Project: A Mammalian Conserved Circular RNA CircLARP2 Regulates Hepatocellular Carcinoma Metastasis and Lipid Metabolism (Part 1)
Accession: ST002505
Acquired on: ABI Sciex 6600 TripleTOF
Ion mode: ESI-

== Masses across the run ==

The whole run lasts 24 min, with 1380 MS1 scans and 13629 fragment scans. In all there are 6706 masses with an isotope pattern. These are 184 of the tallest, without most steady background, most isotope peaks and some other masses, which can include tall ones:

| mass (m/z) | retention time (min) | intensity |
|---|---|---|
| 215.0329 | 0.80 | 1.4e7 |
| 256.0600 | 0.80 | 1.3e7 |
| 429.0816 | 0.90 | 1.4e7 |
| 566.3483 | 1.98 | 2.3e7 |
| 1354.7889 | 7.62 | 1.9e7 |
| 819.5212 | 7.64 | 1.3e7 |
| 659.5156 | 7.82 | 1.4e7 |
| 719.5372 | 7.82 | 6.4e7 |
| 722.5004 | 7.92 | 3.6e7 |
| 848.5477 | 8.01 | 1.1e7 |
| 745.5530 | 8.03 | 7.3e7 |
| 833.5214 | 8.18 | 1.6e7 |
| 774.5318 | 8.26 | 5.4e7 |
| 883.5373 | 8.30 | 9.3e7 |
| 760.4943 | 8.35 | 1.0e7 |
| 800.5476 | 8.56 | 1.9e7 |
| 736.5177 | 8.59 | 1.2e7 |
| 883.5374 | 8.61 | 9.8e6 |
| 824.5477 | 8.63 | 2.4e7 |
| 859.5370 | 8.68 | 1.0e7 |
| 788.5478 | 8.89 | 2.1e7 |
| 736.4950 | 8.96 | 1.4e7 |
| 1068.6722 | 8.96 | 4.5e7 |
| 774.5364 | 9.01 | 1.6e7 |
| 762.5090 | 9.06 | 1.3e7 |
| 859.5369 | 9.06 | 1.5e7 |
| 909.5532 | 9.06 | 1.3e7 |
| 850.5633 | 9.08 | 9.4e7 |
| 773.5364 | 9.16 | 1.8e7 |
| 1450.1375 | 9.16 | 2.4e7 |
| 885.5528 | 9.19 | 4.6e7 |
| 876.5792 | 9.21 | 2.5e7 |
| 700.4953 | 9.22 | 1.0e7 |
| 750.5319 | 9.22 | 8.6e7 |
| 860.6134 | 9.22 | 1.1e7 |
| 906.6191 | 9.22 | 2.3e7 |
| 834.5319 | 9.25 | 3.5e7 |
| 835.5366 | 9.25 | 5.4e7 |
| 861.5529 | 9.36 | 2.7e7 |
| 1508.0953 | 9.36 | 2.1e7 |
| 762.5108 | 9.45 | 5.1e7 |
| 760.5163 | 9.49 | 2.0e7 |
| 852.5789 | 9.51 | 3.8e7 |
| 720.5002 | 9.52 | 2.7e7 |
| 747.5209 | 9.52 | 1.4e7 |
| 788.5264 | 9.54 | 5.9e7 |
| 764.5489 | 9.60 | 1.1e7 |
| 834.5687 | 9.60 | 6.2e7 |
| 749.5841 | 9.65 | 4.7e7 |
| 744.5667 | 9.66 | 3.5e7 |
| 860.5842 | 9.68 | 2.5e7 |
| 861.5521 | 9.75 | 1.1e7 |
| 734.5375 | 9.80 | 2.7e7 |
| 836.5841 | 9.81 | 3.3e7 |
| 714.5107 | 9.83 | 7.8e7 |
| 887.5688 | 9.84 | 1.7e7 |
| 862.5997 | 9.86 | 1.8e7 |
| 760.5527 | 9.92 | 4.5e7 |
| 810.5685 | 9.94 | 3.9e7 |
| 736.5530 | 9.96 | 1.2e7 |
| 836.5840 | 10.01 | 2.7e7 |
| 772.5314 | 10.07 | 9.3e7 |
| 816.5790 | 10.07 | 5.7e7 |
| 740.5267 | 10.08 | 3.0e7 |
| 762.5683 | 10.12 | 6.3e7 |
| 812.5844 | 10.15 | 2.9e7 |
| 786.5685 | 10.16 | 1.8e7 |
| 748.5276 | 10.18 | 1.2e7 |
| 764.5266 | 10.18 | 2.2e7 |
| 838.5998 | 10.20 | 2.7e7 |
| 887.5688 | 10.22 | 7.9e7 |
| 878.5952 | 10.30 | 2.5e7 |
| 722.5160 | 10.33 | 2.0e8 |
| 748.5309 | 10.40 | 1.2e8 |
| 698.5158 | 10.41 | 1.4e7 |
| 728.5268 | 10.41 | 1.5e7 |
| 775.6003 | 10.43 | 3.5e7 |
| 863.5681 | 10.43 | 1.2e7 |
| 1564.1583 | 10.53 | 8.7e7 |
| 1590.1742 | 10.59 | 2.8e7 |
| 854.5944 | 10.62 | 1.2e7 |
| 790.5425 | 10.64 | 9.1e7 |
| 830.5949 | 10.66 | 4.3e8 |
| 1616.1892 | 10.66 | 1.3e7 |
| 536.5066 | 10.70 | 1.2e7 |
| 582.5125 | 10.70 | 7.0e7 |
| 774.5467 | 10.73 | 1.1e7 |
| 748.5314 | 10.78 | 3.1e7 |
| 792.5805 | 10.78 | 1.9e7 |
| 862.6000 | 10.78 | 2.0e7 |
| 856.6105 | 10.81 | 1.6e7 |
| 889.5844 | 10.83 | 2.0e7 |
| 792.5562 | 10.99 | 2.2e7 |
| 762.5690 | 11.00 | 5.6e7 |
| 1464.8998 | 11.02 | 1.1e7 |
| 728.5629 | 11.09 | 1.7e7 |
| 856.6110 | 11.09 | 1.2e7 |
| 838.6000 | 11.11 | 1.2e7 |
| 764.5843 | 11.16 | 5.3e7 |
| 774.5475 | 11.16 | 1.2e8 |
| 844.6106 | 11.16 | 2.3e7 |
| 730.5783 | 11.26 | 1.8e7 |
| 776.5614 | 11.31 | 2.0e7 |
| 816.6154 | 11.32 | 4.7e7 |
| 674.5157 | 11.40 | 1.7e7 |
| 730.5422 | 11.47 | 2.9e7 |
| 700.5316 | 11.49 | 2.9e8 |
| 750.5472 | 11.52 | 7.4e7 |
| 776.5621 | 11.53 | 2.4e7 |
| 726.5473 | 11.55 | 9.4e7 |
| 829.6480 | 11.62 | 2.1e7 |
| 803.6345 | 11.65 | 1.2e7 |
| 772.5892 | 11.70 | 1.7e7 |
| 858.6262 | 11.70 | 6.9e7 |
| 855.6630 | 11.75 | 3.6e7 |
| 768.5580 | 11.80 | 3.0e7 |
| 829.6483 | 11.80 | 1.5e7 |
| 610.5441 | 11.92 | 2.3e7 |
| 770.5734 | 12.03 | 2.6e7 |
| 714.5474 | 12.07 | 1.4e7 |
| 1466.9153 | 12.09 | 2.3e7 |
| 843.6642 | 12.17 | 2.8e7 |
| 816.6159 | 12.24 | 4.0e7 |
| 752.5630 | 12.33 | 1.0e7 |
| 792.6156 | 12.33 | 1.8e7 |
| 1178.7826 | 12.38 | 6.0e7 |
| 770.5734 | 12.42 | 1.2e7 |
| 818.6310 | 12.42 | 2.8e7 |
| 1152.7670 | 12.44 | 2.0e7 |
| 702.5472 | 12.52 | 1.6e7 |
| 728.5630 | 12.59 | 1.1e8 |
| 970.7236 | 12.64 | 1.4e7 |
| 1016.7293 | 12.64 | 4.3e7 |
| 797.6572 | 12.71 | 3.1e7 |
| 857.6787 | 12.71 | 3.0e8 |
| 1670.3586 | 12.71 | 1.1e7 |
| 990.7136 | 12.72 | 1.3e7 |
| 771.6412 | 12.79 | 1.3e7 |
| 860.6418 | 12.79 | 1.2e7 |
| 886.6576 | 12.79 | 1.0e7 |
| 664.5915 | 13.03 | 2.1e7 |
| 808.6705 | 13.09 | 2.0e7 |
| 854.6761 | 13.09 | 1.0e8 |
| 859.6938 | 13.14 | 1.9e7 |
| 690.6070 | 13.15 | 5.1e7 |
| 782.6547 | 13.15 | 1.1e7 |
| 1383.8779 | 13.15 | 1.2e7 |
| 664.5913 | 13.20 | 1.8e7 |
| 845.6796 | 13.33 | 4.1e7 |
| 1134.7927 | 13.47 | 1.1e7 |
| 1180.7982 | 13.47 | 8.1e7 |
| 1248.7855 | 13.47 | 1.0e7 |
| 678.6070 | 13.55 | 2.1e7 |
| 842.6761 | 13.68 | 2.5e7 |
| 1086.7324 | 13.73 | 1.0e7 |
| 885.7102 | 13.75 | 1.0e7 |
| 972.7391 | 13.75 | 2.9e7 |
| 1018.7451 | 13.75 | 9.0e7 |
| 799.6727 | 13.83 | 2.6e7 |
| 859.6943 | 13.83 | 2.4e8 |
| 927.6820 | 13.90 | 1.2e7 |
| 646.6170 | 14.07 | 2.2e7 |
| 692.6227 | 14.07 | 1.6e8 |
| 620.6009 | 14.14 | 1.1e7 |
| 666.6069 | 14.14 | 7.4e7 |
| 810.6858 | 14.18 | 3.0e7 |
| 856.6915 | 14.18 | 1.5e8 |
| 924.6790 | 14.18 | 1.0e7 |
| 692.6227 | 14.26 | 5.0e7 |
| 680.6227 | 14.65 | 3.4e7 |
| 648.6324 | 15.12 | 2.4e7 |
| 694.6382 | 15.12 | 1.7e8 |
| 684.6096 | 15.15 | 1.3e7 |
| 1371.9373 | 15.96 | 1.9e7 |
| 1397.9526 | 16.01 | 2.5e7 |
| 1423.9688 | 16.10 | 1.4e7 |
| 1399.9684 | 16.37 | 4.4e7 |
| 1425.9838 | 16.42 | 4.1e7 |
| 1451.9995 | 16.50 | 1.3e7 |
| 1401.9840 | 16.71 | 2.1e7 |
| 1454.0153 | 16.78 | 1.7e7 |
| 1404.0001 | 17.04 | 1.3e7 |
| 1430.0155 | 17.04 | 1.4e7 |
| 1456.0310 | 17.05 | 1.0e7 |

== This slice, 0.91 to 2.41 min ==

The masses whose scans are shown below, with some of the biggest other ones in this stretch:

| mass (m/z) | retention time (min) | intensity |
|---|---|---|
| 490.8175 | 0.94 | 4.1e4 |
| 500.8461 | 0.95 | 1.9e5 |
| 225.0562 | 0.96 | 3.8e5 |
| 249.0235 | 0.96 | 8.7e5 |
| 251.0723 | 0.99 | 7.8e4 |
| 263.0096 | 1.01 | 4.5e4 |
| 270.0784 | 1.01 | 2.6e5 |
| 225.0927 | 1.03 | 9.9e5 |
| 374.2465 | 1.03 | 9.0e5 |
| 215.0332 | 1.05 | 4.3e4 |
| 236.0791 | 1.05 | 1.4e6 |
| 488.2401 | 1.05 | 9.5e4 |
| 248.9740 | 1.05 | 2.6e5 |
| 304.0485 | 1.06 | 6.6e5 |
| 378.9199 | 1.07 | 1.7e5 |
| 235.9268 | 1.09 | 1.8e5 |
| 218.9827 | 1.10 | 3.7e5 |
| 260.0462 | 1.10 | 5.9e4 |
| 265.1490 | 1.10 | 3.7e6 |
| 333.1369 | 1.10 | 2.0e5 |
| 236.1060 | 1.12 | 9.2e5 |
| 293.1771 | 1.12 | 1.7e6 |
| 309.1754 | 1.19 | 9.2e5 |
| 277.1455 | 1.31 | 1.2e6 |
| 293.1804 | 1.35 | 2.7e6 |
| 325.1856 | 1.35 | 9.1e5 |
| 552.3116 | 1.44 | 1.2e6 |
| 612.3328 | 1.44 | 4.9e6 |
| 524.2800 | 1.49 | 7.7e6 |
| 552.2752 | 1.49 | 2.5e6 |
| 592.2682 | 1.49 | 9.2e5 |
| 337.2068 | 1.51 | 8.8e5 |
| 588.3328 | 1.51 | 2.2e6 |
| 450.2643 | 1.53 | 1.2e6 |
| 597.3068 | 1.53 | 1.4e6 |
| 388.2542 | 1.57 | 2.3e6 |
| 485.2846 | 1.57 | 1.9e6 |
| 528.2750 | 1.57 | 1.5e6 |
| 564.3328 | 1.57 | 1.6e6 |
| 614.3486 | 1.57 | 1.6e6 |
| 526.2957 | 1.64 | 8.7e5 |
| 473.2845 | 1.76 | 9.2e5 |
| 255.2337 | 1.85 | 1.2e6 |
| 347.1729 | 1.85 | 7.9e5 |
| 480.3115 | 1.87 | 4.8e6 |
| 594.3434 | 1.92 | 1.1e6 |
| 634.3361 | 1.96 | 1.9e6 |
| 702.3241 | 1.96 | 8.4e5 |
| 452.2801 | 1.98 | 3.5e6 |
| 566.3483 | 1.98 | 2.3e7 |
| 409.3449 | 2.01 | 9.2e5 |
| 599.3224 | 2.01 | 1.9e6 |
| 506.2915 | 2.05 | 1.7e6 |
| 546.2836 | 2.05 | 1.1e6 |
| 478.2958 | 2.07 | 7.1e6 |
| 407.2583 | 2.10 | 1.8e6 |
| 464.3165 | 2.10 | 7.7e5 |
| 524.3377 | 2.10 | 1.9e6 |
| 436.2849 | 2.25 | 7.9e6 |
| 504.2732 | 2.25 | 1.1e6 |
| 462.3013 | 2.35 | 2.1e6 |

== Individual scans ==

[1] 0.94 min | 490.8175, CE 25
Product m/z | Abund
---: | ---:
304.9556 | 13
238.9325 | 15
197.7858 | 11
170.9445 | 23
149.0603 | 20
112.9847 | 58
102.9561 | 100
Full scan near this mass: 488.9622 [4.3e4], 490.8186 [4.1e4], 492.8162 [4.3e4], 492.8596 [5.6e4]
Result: Reads as inorganic or metal-containing ion.

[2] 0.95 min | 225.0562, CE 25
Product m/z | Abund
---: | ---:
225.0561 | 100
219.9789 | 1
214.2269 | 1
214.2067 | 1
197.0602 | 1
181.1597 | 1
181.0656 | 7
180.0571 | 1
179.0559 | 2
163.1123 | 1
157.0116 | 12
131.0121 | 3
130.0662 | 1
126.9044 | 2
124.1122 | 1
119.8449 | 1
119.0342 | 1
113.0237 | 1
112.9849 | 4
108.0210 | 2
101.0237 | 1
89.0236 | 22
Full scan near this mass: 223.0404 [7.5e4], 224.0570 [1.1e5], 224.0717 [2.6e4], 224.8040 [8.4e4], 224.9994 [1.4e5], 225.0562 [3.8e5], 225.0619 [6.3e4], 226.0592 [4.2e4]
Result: Losses from the precursor: CO2 to 181.0656.

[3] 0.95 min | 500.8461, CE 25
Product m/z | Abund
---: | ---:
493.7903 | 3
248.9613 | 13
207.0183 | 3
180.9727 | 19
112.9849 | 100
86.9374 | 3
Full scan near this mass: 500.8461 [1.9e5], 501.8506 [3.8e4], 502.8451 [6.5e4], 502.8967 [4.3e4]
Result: Reads as inorganic or metal-containing ion.

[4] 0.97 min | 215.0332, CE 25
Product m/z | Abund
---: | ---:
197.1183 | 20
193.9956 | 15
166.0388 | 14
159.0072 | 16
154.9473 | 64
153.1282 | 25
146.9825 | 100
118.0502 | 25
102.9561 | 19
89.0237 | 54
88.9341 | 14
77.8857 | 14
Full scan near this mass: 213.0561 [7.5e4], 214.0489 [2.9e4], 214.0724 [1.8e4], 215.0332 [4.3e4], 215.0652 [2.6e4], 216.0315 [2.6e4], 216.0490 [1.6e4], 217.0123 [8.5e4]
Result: Reads as inorganic or metal-containing ion. A better scan would help confirm this.

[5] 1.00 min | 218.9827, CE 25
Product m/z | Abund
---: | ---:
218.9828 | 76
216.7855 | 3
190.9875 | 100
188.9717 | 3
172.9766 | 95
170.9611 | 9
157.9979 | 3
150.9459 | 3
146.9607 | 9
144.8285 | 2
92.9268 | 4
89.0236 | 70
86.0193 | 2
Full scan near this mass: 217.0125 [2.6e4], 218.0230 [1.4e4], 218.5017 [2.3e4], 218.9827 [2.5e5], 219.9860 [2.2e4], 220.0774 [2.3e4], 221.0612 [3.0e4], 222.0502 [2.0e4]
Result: Reads as inorganic or metal-containing ion.

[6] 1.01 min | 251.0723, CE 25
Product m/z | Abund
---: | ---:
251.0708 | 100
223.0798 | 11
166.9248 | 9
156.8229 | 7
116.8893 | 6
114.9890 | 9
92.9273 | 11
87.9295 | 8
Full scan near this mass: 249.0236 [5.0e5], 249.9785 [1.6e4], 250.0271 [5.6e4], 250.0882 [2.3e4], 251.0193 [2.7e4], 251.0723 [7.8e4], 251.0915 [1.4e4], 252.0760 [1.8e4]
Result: Best ion formula, uncertain: C16H11O3-.

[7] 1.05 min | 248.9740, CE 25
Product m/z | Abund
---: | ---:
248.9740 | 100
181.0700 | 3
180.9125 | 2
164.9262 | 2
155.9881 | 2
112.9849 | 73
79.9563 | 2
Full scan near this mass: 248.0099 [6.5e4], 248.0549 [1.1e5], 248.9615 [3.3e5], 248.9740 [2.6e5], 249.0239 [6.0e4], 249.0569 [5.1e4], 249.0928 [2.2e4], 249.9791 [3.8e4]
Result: Reads as inorganic or metal-containing ion. A better scan would help confirm this. The spectrum may be mixed.

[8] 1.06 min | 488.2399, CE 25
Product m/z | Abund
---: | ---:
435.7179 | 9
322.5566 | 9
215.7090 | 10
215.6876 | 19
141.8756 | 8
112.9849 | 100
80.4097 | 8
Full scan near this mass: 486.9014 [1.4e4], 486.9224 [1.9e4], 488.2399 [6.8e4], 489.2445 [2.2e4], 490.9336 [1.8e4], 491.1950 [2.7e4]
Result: Best ion formula, uncertain: C23H35N3NaO7-. This ion alone may not settle the call.

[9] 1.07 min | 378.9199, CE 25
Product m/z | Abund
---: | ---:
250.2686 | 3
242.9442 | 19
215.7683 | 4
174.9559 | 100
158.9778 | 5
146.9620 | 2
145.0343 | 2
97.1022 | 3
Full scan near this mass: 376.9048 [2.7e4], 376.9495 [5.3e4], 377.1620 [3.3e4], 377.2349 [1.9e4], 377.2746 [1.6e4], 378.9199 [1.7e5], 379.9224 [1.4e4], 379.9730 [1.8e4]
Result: Reads as inorganic or metal-containing ion.

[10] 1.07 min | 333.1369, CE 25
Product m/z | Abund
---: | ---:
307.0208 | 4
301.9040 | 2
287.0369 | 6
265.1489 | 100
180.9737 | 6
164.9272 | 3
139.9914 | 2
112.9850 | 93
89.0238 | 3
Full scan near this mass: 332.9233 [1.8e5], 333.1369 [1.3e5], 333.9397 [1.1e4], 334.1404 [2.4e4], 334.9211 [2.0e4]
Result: [M-H+HCOONa]- of C12H26O4S; a weak lead is Dodecyl sulfate, CCCCCCCCCCCCOS(=O)(=O)O or something close to it. Class: Organic sulfuric acids and derivatives. This ion alone may not settle the call. The spectrum may be mixed.
Peak formulas, by exact mass: 265.1489: C12H25O4S- loss of CHNaO2

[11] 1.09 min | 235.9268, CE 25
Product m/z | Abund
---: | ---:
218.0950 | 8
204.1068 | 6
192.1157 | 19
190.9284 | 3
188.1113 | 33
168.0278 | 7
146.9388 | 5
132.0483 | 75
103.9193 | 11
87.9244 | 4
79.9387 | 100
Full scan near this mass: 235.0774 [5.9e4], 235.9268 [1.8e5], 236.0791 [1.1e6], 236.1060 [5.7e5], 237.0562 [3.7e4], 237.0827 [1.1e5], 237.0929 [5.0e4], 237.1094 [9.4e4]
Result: Reads as inorganic or metal-containing ion. A better scan would help confirm this. The spectrum may be mixed.

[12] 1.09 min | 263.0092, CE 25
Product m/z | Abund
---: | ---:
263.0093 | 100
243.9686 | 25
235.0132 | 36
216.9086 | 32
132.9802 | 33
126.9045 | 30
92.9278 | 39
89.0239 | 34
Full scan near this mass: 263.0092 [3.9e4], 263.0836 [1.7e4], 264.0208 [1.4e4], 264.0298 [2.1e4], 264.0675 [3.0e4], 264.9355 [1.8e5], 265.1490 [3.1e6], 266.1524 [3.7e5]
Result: Reads as inorganic or metal-containing ion.

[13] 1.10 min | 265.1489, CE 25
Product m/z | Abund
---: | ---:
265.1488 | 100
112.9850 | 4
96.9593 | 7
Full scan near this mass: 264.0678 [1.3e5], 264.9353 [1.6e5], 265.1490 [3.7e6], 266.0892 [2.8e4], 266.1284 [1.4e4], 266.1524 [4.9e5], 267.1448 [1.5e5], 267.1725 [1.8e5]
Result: Appears at about the same time as scan 10, and the two masses fit one molecule, C12H26O4S, as [M-H+HCOONa]- there and [M-H]- here. So this ion is probably C12H25O4S-.

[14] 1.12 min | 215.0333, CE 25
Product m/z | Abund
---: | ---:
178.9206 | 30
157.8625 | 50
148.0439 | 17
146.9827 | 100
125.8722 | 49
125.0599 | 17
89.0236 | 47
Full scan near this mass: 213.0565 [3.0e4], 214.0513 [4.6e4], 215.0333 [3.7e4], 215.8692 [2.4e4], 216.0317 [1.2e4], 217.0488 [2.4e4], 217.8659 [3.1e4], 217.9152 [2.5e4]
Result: Reads as inorganic or metal-containing ion.

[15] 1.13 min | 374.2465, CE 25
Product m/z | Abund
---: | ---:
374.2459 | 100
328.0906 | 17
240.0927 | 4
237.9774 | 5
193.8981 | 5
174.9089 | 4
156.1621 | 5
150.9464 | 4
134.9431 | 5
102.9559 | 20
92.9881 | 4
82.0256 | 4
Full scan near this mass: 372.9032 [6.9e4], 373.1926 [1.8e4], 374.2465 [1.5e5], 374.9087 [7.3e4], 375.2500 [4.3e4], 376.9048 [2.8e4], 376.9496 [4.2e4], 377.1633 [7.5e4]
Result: Best ion formula, uncertain: C21H32N3O3-. This ion alone may not settle the call.

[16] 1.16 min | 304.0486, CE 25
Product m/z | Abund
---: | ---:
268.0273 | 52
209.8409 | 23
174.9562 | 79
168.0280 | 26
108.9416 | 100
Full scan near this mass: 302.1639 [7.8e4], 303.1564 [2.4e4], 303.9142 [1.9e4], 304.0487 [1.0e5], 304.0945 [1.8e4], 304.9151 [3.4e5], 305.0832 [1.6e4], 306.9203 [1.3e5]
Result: Reads as inorganic or metal-containing ion.

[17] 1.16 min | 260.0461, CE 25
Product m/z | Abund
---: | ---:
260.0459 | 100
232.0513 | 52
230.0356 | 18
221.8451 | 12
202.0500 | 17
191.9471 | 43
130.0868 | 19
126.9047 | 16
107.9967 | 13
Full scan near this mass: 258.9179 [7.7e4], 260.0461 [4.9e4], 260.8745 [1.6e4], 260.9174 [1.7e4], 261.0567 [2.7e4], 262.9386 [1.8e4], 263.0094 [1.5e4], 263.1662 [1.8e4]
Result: Losses from the precursor: CO to 232.0513, CH2O to 230.0356.

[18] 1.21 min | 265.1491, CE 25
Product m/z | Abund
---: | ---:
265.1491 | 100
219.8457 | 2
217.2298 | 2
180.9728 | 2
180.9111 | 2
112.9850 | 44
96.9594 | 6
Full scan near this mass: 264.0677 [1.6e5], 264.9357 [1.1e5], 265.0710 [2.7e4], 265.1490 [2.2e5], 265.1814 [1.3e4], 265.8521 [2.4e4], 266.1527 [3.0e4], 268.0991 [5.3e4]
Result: Elutes with scan 10, and together they fit one molecule, C12H26O4S, as [M-H+HCOONa]- there and [M-H]- here. The ion is then C12H25O4S-.

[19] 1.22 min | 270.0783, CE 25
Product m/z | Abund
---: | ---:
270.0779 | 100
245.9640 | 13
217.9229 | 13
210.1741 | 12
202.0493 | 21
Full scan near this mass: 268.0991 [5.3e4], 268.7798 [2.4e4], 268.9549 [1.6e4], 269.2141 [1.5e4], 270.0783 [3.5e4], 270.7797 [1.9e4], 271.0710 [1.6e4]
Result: Best ion formula, uncertain: C15H12NO4-.

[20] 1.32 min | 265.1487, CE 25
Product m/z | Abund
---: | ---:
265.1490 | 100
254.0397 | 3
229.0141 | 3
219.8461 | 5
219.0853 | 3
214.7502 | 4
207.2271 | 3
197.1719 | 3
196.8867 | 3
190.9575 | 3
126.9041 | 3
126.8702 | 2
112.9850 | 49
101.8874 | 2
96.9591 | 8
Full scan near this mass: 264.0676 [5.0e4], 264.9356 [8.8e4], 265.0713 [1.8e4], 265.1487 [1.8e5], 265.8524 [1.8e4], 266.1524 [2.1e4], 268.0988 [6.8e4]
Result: This mass peaks at the same time as that of scan 10, and the two masses fit one molecule, C12H26O4S, as [M-H+HCOONa]- there and [M-H]- here. That would make the ion C12H25O4S-.

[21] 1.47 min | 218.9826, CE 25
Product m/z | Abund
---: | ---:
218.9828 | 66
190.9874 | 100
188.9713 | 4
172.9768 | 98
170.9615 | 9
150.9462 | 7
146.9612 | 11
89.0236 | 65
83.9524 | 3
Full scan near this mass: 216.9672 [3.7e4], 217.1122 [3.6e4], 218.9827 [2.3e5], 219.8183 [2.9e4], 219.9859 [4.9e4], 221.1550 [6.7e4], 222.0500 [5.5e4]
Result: Reads as inorganic or metal-containing ion.

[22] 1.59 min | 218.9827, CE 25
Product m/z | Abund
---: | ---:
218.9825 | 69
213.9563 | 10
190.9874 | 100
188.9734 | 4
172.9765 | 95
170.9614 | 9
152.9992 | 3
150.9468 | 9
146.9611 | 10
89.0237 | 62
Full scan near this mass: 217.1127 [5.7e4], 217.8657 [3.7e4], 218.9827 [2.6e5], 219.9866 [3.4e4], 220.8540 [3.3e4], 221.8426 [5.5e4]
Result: Reads as inorganic or metal-containing ion.

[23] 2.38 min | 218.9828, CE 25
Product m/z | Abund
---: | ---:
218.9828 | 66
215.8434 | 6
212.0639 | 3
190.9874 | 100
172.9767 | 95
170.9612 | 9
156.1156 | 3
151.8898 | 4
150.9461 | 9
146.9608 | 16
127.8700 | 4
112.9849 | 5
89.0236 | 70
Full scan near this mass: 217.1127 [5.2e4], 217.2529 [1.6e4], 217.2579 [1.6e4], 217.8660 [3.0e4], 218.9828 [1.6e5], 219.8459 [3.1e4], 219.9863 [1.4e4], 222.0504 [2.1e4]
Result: Reads as inorganic or metal-containing ion.

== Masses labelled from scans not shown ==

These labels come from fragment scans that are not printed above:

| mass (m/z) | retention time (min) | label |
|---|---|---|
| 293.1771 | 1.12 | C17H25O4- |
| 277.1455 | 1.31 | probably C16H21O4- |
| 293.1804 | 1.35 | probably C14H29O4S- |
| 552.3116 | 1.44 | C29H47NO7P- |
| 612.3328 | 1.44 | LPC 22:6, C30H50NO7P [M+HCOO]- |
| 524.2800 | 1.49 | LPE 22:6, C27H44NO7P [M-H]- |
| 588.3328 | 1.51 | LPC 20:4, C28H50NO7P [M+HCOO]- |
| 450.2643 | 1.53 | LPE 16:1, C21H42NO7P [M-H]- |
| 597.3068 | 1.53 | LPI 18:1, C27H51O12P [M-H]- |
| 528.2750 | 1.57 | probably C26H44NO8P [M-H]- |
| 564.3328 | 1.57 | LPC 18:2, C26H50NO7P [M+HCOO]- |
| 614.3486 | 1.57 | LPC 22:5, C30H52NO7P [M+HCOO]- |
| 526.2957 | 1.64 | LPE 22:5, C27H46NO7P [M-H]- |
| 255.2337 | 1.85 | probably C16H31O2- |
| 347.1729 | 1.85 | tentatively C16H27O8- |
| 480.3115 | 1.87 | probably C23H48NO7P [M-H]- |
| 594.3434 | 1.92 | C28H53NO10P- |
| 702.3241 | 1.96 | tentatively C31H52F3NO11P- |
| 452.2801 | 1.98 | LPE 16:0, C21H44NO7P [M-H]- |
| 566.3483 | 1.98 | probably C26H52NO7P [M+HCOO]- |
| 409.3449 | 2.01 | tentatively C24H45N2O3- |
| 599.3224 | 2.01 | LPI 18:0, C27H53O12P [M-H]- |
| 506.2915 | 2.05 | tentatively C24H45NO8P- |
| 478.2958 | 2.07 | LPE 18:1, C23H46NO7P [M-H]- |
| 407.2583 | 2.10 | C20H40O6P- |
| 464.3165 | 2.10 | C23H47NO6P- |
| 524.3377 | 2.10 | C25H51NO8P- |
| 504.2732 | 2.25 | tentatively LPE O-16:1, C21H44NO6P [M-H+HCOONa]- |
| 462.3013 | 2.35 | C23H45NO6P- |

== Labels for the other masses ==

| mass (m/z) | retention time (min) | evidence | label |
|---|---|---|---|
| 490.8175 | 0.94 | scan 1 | probably an inorganic or metal-containing ion |
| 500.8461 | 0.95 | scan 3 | probably an inorganic or metal-containing ion |
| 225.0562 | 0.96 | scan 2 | unknown |
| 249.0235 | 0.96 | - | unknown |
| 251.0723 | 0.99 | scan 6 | tentatively C16H11O3- |
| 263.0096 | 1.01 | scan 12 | probably an inorganic or metal-containing ion |
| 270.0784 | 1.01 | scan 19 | tentatively C15H12NO4- |
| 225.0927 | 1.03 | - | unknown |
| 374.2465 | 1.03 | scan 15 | tentatively C21H32N3O3- |
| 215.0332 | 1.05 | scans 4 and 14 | probably an inorganic or metal-containing ion |
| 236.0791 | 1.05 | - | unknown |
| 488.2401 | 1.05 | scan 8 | tentatively C23H35N3NaO7- |
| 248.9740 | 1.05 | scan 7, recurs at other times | probably an inorganic or metal-containing ion (perhaps background, or a peak's tail) |
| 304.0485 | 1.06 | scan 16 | probably an inorganic or metal-containing ion |
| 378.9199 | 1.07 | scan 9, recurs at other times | probably an inorganic or metal-containing ion (perhaps background, or a peak's tail) |
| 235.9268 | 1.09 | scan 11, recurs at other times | probably an inorganic or metal-containing ion (perhaps background, or a peak's tail) |
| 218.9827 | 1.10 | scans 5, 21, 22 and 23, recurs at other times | probably an inorganic or metal-containing ion (perhaps background, or a peak's tail) |
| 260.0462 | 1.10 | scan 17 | unknown |
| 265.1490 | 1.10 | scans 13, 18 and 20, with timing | probably [M-H]- of the molecule that gives 333.1369 (tentatively Dodecyl sulfate or an isomer), usually a lab contaminant |
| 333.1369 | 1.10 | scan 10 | tentatively Dodecyl sulfate or an isomer, C12H26O4S [M-H+HCOONa]- (the spectrum may be mixed), usually a lab contaminant |
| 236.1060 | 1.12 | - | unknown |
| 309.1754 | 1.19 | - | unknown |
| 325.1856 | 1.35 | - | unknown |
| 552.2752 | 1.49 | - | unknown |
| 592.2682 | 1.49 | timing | probably [M-H+HCOONa]- of the molecule that gives 524.2800 (LPE 22:6) |
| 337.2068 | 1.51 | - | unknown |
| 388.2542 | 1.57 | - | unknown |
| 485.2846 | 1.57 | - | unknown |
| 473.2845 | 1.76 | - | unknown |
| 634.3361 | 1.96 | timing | probably [M+HCOO+HCOONa]- of the molecule that gives 566.3483 (C26H52NO7P) |
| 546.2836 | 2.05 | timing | probably [M-H+HCOONa]- of the molecule that gives 478.2958 (LPE 18:1) |
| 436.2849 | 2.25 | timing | probably [M-H]- of the molecule that gives 504.2732 (tentatively LPE O-16:1) |

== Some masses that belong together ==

- At 1.10 min, 2 masses probably come from one molecule, tentatively Dodecyl sulfate or an isomer (C12H26O4S), usually a lab contaminant: 333.1369 [M-H+HCOONa]- and 265.1490 [M-H]-.
- At 1.49 min, 2 masses probably come from one molecule, LPE 22:6 (C27H44NO7P): 524.2800 [M-H]- and 592.2682 [M-H+HCOONa]-.
- At 1.98 min, 2 masses probably come from one molecule, C26H52NO7P: 566.3483 [M+HCOO]- and 634.3361 [M+HCOO+HCOONa]-.
- At 2.07 min, 2 masses probably come from one molecule, LPE 18:1 (C23H46NO7P): 478.2958 [M-H]- and 546.2836 [M-H+HCOONa]-.
- At 2.25 min, 2 masses probably come from one molecule, tentatively LPE O-16:1 (C21H44NO6P): 504.2732 [M-H+HCOONa]- and 436.2849 [M-H]-.